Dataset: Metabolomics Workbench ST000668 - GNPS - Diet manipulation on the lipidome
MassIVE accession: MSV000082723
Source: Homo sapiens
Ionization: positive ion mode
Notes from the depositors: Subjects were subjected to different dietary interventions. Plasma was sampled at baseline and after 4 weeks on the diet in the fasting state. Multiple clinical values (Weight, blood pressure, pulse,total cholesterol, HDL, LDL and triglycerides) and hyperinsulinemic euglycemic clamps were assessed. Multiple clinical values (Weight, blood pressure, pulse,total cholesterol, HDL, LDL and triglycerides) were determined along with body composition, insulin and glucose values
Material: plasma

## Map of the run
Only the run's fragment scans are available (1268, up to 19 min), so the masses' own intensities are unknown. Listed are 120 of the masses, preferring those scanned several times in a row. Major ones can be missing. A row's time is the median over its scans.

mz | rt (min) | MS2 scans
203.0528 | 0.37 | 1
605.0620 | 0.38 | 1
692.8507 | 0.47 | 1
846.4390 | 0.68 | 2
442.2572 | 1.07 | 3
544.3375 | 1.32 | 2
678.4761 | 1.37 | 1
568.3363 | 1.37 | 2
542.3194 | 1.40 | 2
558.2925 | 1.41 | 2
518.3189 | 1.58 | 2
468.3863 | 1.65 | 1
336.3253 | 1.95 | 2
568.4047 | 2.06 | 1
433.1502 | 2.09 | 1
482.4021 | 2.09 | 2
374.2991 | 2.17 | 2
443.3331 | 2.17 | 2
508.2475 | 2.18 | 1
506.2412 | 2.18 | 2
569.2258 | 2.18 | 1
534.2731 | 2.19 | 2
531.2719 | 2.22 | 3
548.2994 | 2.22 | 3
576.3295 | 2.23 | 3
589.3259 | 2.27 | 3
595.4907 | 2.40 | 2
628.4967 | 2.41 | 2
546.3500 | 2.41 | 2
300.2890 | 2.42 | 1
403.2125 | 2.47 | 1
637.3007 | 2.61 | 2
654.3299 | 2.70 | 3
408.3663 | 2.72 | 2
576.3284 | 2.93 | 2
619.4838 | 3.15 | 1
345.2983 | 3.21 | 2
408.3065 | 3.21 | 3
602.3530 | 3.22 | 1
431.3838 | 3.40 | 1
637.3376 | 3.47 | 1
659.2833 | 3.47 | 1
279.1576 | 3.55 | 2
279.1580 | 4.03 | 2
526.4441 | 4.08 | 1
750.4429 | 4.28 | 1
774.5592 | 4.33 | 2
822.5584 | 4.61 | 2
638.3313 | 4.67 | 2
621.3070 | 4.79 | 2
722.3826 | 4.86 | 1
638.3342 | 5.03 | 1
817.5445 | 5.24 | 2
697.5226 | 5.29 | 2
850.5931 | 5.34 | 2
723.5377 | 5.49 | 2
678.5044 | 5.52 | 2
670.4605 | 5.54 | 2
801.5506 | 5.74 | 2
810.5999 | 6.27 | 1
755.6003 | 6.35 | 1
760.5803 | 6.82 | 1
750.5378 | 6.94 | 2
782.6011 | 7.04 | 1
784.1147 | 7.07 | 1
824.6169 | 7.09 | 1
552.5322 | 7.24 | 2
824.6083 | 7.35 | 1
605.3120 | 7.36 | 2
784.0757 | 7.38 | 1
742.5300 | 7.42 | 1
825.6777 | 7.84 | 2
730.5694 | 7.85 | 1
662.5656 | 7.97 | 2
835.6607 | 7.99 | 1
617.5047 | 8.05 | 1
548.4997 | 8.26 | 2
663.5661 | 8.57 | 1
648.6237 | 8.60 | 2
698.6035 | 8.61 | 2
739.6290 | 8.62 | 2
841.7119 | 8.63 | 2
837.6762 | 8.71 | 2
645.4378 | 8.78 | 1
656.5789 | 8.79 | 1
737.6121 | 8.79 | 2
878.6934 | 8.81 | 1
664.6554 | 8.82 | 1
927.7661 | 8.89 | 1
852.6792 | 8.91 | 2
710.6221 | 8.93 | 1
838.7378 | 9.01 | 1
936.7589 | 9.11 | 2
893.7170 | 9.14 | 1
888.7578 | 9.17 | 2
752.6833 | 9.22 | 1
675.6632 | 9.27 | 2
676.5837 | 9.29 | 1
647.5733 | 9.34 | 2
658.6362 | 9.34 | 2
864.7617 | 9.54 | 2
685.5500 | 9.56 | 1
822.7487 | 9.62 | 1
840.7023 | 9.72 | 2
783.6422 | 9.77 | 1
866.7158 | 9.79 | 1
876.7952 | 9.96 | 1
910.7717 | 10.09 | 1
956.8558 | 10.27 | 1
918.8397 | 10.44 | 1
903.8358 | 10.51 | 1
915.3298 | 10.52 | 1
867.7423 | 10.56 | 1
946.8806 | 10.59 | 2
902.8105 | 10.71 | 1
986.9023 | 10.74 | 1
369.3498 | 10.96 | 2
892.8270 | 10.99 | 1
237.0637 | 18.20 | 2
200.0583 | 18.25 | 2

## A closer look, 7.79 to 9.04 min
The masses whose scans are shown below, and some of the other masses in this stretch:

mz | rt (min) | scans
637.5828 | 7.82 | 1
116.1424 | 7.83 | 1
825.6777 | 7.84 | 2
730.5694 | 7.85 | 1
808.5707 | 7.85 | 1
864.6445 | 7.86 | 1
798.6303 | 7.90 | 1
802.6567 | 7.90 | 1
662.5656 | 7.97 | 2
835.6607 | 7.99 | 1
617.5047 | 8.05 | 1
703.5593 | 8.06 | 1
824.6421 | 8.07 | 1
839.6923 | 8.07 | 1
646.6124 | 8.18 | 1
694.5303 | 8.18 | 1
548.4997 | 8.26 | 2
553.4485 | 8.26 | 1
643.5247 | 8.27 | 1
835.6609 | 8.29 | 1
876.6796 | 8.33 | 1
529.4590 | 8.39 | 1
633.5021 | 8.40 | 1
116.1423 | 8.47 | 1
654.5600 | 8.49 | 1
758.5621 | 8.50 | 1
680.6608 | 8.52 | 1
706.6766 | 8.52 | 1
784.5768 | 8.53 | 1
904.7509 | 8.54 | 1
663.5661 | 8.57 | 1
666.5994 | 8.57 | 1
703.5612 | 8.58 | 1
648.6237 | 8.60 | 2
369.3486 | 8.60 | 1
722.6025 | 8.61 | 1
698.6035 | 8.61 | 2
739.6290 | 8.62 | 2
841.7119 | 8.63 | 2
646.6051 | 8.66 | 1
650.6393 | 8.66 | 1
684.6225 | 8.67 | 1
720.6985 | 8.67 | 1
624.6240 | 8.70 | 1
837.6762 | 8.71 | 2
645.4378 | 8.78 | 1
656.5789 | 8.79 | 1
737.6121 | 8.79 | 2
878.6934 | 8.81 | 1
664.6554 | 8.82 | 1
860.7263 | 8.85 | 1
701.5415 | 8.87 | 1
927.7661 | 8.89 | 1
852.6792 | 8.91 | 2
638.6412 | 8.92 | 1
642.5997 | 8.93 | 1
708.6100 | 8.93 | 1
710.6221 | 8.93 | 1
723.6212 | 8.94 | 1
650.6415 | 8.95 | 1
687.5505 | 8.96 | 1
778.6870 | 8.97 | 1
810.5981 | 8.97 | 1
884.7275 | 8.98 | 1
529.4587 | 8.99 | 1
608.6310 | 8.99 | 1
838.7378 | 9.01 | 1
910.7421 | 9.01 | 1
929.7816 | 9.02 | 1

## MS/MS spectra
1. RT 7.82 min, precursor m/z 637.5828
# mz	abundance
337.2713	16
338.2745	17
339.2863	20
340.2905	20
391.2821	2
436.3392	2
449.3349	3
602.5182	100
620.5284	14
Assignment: Tentative composition C39H77N2O4+.

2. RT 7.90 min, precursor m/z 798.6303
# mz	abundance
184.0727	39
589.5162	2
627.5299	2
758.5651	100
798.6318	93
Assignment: Tentative composition C46H89NO7P+.

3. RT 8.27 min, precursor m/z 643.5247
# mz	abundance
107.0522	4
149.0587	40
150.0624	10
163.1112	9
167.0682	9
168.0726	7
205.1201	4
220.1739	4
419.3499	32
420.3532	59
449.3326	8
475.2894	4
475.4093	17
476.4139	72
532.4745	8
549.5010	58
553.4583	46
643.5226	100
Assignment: Tentative composition C39H72NaO5+. This scan alone may not settle the call. Confidence 0.77.
Fragment ions:
  149.0587: C9H9O2+
  163.1112: C11H15O+
  167.0682: C7H12NaO3+
  205.1201: C11H18NaO2+
  475.4093: C29H56NaO3+
  643.5226: C39H72NaO5+ (precursor)

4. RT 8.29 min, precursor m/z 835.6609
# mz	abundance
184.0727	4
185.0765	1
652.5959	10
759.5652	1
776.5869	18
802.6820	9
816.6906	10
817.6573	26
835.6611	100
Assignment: [M+Na]+ of SM 42:2;O2, C47H93N2O6P. Confidence 0.91.
Fragment ions:
  817.6573: C47H91N2NaO5P+ (loss of H2O)
  835.6611: C47H93N2NaO6P+ (precursor)

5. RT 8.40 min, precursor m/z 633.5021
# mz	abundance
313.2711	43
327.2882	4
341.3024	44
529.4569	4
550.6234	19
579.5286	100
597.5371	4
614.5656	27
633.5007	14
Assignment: Tentative composition C37H70NaO6+. Some main peaks are unassigned, so the spectrum may be mixed.

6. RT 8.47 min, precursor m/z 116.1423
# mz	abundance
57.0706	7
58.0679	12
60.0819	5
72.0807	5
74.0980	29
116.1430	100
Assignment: Tentative composition C7H18N+. This spectrum alone may not be enough to confirm it.

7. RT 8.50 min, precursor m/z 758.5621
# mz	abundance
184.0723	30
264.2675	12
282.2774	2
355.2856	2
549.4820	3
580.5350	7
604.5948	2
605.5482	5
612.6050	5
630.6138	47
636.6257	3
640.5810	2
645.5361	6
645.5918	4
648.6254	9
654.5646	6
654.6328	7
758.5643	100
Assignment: [M+H]+ of PC 34:2, C42H80NO8P (rule-based lipid annotation).
Fragment ions:
  184.0723: C5H15NO4P+
  264.2675: C18H34N+
  282.2774: C18H36NO+
  605.5482: C39H73O4+
  645.5361: C41H74O3P+
  758.5643: C42H81NO8P+ (precursor)

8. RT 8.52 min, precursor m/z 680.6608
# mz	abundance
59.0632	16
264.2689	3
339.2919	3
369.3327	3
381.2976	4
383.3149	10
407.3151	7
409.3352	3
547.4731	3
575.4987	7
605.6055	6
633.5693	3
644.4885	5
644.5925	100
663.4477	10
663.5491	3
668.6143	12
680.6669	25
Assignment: Reads as inorganic or metal-containing ion. This scan alone may not settle the call. Confidence 0.75.

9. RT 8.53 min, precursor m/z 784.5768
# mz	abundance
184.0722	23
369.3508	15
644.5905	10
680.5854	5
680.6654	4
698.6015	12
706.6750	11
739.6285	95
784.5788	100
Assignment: Tentative composition C44H83NO8P+.

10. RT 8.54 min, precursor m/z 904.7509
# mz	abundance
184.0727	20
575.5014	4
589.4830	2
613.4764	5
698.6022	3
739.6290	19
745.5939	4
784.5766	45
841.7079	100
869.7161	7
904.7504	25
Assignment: Tentative composition C55H102NO8+. This scan alone may not settle the call.

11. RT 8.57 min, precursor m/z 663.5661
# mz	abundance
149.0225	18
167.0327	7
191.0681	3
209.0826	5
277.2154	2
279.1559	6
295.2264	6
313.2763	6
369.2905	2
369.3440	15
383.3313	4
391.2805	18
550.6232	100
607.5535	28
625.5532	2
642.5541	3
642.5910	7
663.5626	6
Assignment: Tentative composition C45H75O3+. This scan alone may not settle the call. Some main peaks are unassigned, so the spectrum may be mixed.

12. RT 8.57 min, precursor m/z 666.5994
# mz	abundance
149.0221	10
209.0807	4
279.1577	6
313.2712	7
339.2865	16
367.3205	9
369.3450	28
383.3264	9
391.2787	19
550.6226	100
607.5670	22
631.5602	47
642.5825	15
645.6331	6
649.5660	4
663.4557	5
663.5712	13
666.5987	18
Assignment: Tentative composition C41H80NO5+.

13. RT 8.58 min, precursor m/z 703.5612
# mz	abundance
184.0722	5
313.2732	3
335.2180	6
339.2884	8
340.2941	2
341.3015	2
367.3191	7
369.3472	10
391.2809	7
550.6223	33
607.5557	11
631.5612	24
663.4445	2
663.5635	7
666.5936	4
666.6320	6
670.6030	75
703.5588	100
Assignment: Tentative composition C45H76NaO4+. This ion alone may not settle the call.

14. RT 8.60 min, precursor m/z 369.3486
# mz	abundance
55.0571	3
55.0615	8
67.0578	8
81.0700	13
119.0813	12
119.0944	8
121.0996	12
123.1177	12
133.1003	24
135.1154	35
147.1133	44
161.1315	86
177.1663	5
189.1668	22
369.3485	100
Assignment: Tentative composition C27H45+.

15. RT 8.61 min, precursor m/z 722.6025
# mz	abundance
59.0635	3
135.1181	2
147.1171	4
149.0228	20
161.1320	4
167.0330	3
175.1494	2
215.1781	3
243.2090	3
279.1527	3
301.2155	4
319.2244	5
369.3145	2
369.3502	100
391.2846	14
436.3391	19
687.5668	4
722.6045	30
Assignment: Likely formula C47H76O4 ([M+NH4]+, ion C47H80NO4+). This scan alone may not settle the call. Confidence 0.76.
Fragment ions:
  147.1171: C11H15+
  149.0228: C8H5O3+
  161.1320: C12H17+
  319.2244: C20H31O3+
  369.3502: C27H45+
  391.2846: C24H39O4+
  436.3391: C26H46NO4+
  687.5668: C47H75O3+ (loss of H2O + NH3)
  722.6045: C47H80NO4+ (precursor)

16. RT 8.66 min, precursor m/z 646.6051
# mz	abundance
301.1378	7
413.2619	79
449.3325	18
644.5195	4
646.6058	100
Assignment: The ion is C40H81NNaO3+. This ion alone may not settle the call.

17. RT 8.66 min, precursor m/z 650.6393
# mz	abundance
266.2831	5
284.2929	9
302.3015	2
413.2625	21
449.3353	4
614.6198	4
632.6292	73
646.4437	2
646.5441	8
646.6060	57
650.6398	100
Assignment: Tentative composition C42H84NO3+. This scan alone may not settle the call.

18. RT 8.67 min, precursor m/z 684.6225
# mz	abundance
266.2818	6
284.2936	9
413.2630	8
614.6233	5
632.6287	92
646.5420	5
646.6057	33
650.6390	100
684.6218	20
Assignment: Reads as inorganic or metal-containing ion. Confidence 0.65.

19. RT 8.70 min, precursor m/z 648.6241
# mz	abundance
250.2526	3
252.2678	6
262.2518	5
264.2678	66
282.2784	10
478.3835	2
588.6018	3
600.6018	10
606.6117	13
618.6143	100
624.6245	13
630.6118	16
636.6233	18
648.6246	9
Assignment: Cer 18:1;O2/24:1, C42H81NO3, [M+H]+; ceramide by its class-specific fragments.
Fragment ions:
  252.2678: C17H34N+
  262.2518: C18H32N+
  264.2678: C18H34N+
  282.2784: C18H36NO+
  618.6143: C41H80NO2+ (loss of CH2O)
  648.6246: C42H82NO3+ (precursor)

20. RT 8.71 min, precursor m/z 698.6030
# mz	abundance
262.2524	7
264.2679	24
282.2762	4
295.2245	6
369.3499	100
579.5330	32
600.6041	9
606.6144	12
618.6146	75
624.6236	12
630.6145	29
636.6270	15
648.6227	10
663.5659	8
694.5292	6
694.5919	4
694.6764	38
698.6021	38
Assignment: Tentative composition C45H80NO4+. Confidence 0.55.
Fragment ions:
  262.2524: C18H32N+
  264.2679: C18H34N+
  369.3499: C27H45+
  579.5330: C37H71O4+
  600.6041: C41H78NO+ (loss of C4H2O3)
  698.6021: C45H80NO4+ (precursor)

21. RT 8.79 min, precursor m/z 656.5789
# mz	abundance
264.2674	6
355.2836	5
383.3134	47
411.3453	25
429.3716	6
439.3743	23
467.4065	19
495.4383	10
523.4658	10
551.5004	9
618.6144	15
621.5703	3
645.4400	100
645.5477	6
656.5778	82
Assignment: Lipid: TG 36:0 (C39H74O6, [M+NH4]+).
Fragment ions:
  264.2674: C18H34N+
  355.2836: C21H39O4+
  383.3134: C23H43O4+
  411.3453: C25H47O4+
  467.4065: C29H55O4+
  495.4383: C31H59O4+
  551.5004: C35H67O4+
  656.5778: C39H78NO6+ (precursor)

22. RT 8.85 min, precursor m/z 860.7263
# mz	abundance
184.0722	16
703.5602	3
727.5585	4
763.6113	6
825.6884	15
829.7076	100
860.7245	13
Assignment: Tentative composition C53H98NO7+. This scan alone may not settle the call.

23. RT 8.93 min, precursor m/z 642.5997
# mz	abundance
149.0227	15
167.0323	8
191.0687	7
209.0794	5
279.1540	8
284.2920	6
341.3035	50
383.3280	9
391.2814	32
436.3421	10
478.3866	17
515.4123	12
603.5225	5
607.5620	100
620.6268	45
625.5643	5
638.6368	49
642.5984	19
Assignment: Level 3: DG 18:0_18:0 | C39H76O5 | [M+NH4]+.
Fragment ions:
  341.3035: C21H41O3+
  607.5620: C39H75O4+ (loss of H2O + NH3)
  642.5984: C39H80NO5+ (precursor)

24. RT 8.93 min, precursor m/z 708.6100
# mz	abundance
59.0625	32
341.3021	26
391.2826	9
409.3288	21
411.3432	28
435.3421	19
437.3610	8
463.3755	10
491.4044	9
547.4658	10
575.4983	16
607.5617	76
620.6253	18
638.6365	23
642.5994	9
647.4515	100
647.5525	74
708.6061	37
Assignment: triacylglycerol; TG 40:2; C43H78O6; [M+NH4]+. Sum composition; the individual chains are not resolved.
Fragment ions:
  409.3288: C25H45O4+
  437.3610: C27H49O4+
  463.3755: C29H51O4+
  607.5617: C39H75O4+
  642.5994: C39H80NO5+ (loss of C4H2O)
  708.6061: C43H82NO6+ (precursor)

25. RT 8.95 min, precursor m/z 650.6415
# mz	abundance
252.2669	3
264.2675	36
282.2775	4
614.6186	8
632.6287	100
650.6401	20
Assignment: Fragments are those of a ceramide. Mass fits Cer 18:1;O2/24:0, C42H83NO3, as [M+H]+.
Fragment ions:
  264.2675: C18H34N+
  282.2775: C18H36NO+
  650.6401: C42H84NO3+ (precursor)

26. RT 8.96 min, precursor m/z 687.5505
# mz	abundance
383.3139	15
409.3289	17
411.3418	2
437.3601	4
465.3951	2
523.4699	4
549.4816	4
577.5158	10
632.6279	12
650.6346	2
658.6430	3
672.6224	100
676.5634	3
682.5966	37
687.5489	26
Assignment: Tentative composition C41H76NaO6+. This ion alone may not settle the call. Some main peaks are unassigned, so the spectrum may be mixed.

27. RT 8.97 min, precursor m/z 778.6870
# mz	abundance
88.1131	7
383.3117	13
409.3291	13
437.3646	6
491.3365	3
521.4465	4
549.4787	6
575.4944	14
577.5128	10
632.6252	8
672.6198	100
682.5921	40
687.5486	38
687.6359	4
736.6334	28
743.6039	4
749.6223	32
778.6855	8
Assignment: Tentative composition C48H92NO6+.

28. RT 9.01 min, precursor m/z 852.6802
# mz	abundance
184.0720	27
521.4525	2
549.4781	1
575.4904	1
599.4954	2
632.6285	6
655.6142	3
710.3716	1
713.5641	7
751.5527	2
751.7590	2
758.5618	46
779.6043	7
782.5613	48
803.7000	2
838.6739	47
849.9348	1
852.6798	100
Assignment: [M+H]+ of PC O-42:4, C50H94NO7P (rule-based lipid annotation).
Fragment ions:
  184.0720: C5H15NO4P+
  852.6798: C50H95NO7P+ (precursor)

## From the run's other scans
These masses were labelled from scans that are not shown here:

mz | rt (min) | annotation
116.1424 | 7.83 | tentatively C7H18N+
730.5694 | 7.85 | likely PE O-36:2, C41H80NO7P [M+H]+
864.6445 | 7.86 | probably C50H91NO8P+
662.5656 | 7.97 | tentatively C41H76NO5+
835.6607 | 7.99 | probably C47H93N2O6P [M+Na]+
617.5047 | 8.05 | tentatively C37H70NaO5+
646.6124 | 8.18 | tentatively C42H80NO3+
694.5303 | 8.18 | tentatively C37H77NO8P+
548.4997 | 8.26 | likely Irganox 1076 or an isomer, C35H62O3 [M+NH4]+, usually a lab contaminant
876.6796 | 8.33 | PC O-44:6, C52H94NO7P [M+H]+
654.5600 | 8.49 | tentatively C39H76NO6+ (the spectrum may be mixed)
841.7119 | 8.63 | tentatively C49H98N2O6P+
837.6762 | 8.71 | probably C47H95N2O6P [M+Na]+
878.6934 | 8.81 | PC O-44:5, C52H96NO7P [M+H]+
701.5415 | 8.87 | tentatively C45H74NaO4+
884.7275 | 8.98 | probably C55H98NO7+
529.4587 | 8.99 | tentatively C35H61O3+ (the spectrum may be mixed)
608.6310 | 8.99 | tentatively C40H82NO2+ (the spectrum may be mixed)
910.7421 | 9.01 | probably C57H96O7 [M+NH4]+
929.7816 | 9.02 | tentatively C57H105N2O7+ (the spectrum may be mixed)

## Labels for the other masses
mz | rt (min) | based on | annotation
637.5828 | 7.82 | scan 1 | tentatively C39H77N2O4+
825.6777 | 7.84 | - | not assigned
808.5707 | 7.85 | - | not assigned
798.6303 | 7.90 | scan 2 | tentatively C46H89NO7P+
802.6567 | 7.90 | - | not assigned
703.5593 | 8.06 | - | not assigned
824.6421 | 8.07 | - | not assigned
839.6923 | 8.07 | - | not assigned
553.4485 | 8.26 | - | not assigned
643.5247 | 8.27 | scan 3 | tentatively C39H72NaO5+
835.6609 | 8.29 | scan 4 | SM 42:2;O2, C47H93N2O6P [M+Na]+
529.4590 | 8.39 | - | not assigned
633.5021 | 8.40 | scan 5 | tentatively C37H70NaO6+ (the spectrum may be mixed)
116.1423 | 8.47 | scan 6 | tentatively C7H18N+
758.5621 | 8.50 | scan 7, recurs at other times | PC 34:2, C42H80NO8P [M+H]+ (perhaps background, or a peak's tail)
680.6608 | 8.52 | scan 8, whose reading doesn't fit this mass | not assigned
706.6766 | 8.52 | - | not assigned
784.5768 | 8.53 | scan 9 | tentatively C44H83NO8P+
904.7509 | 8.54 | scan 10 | tentatively C55H102NO8+
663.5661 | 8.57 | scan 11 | tentatively C45H75O3+ (the spectrum may be mixed)
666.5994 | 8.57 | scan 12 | tentatively C41H80NO5+
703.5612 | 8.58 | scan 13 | tentatively C45H76NaO4+
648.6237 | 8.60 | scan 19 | Cer 18:1;O2/24:1, C42H81NO3 [M+H]+
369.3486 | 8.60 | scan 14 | tentatively C27H45+
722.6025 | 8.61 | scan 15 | probably C47H76O4 [M+NH4]+
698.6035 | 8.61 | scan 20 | tentatively C45H80NO4+
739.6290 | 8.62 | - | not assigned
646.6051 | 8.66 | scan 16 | probably C40H81NNaO3+
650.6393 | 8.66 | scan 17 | tentatively C42H84NO3+
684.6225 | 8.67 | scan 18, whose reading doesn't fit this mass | not assigned
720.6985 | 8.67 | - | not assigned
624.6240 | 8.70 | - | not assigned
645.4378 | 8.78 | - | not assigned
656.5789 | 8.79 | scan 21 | TG 36:0, C39H74O6 [M+NH4]+
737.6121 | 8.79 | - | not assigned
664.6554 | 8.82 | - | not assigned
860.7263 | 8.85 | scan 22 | tentatively C53H98NO7+
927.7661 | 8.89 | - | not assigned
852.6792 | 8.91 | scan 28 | PC O-42:4, C50H94NO7P [M+H]+
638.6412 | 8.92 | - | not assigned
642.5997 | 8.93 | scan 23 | DG 18:0_18:0, C39H76O5 [M+NH4]+
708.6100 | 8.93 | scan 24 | TG 40:2, C43H78O6 [M+NH4]+
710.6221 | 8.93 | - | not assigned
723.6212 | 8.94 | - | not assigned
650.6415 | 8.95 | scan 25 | Cer 18:1;O2/24:0, C42H83NO3 [M+H]+
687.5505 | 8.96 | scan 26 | tentatively C41H76NaO6+ (the spectrum may be mixed)
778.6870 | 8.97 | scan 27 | tentatively C48H92NO6+
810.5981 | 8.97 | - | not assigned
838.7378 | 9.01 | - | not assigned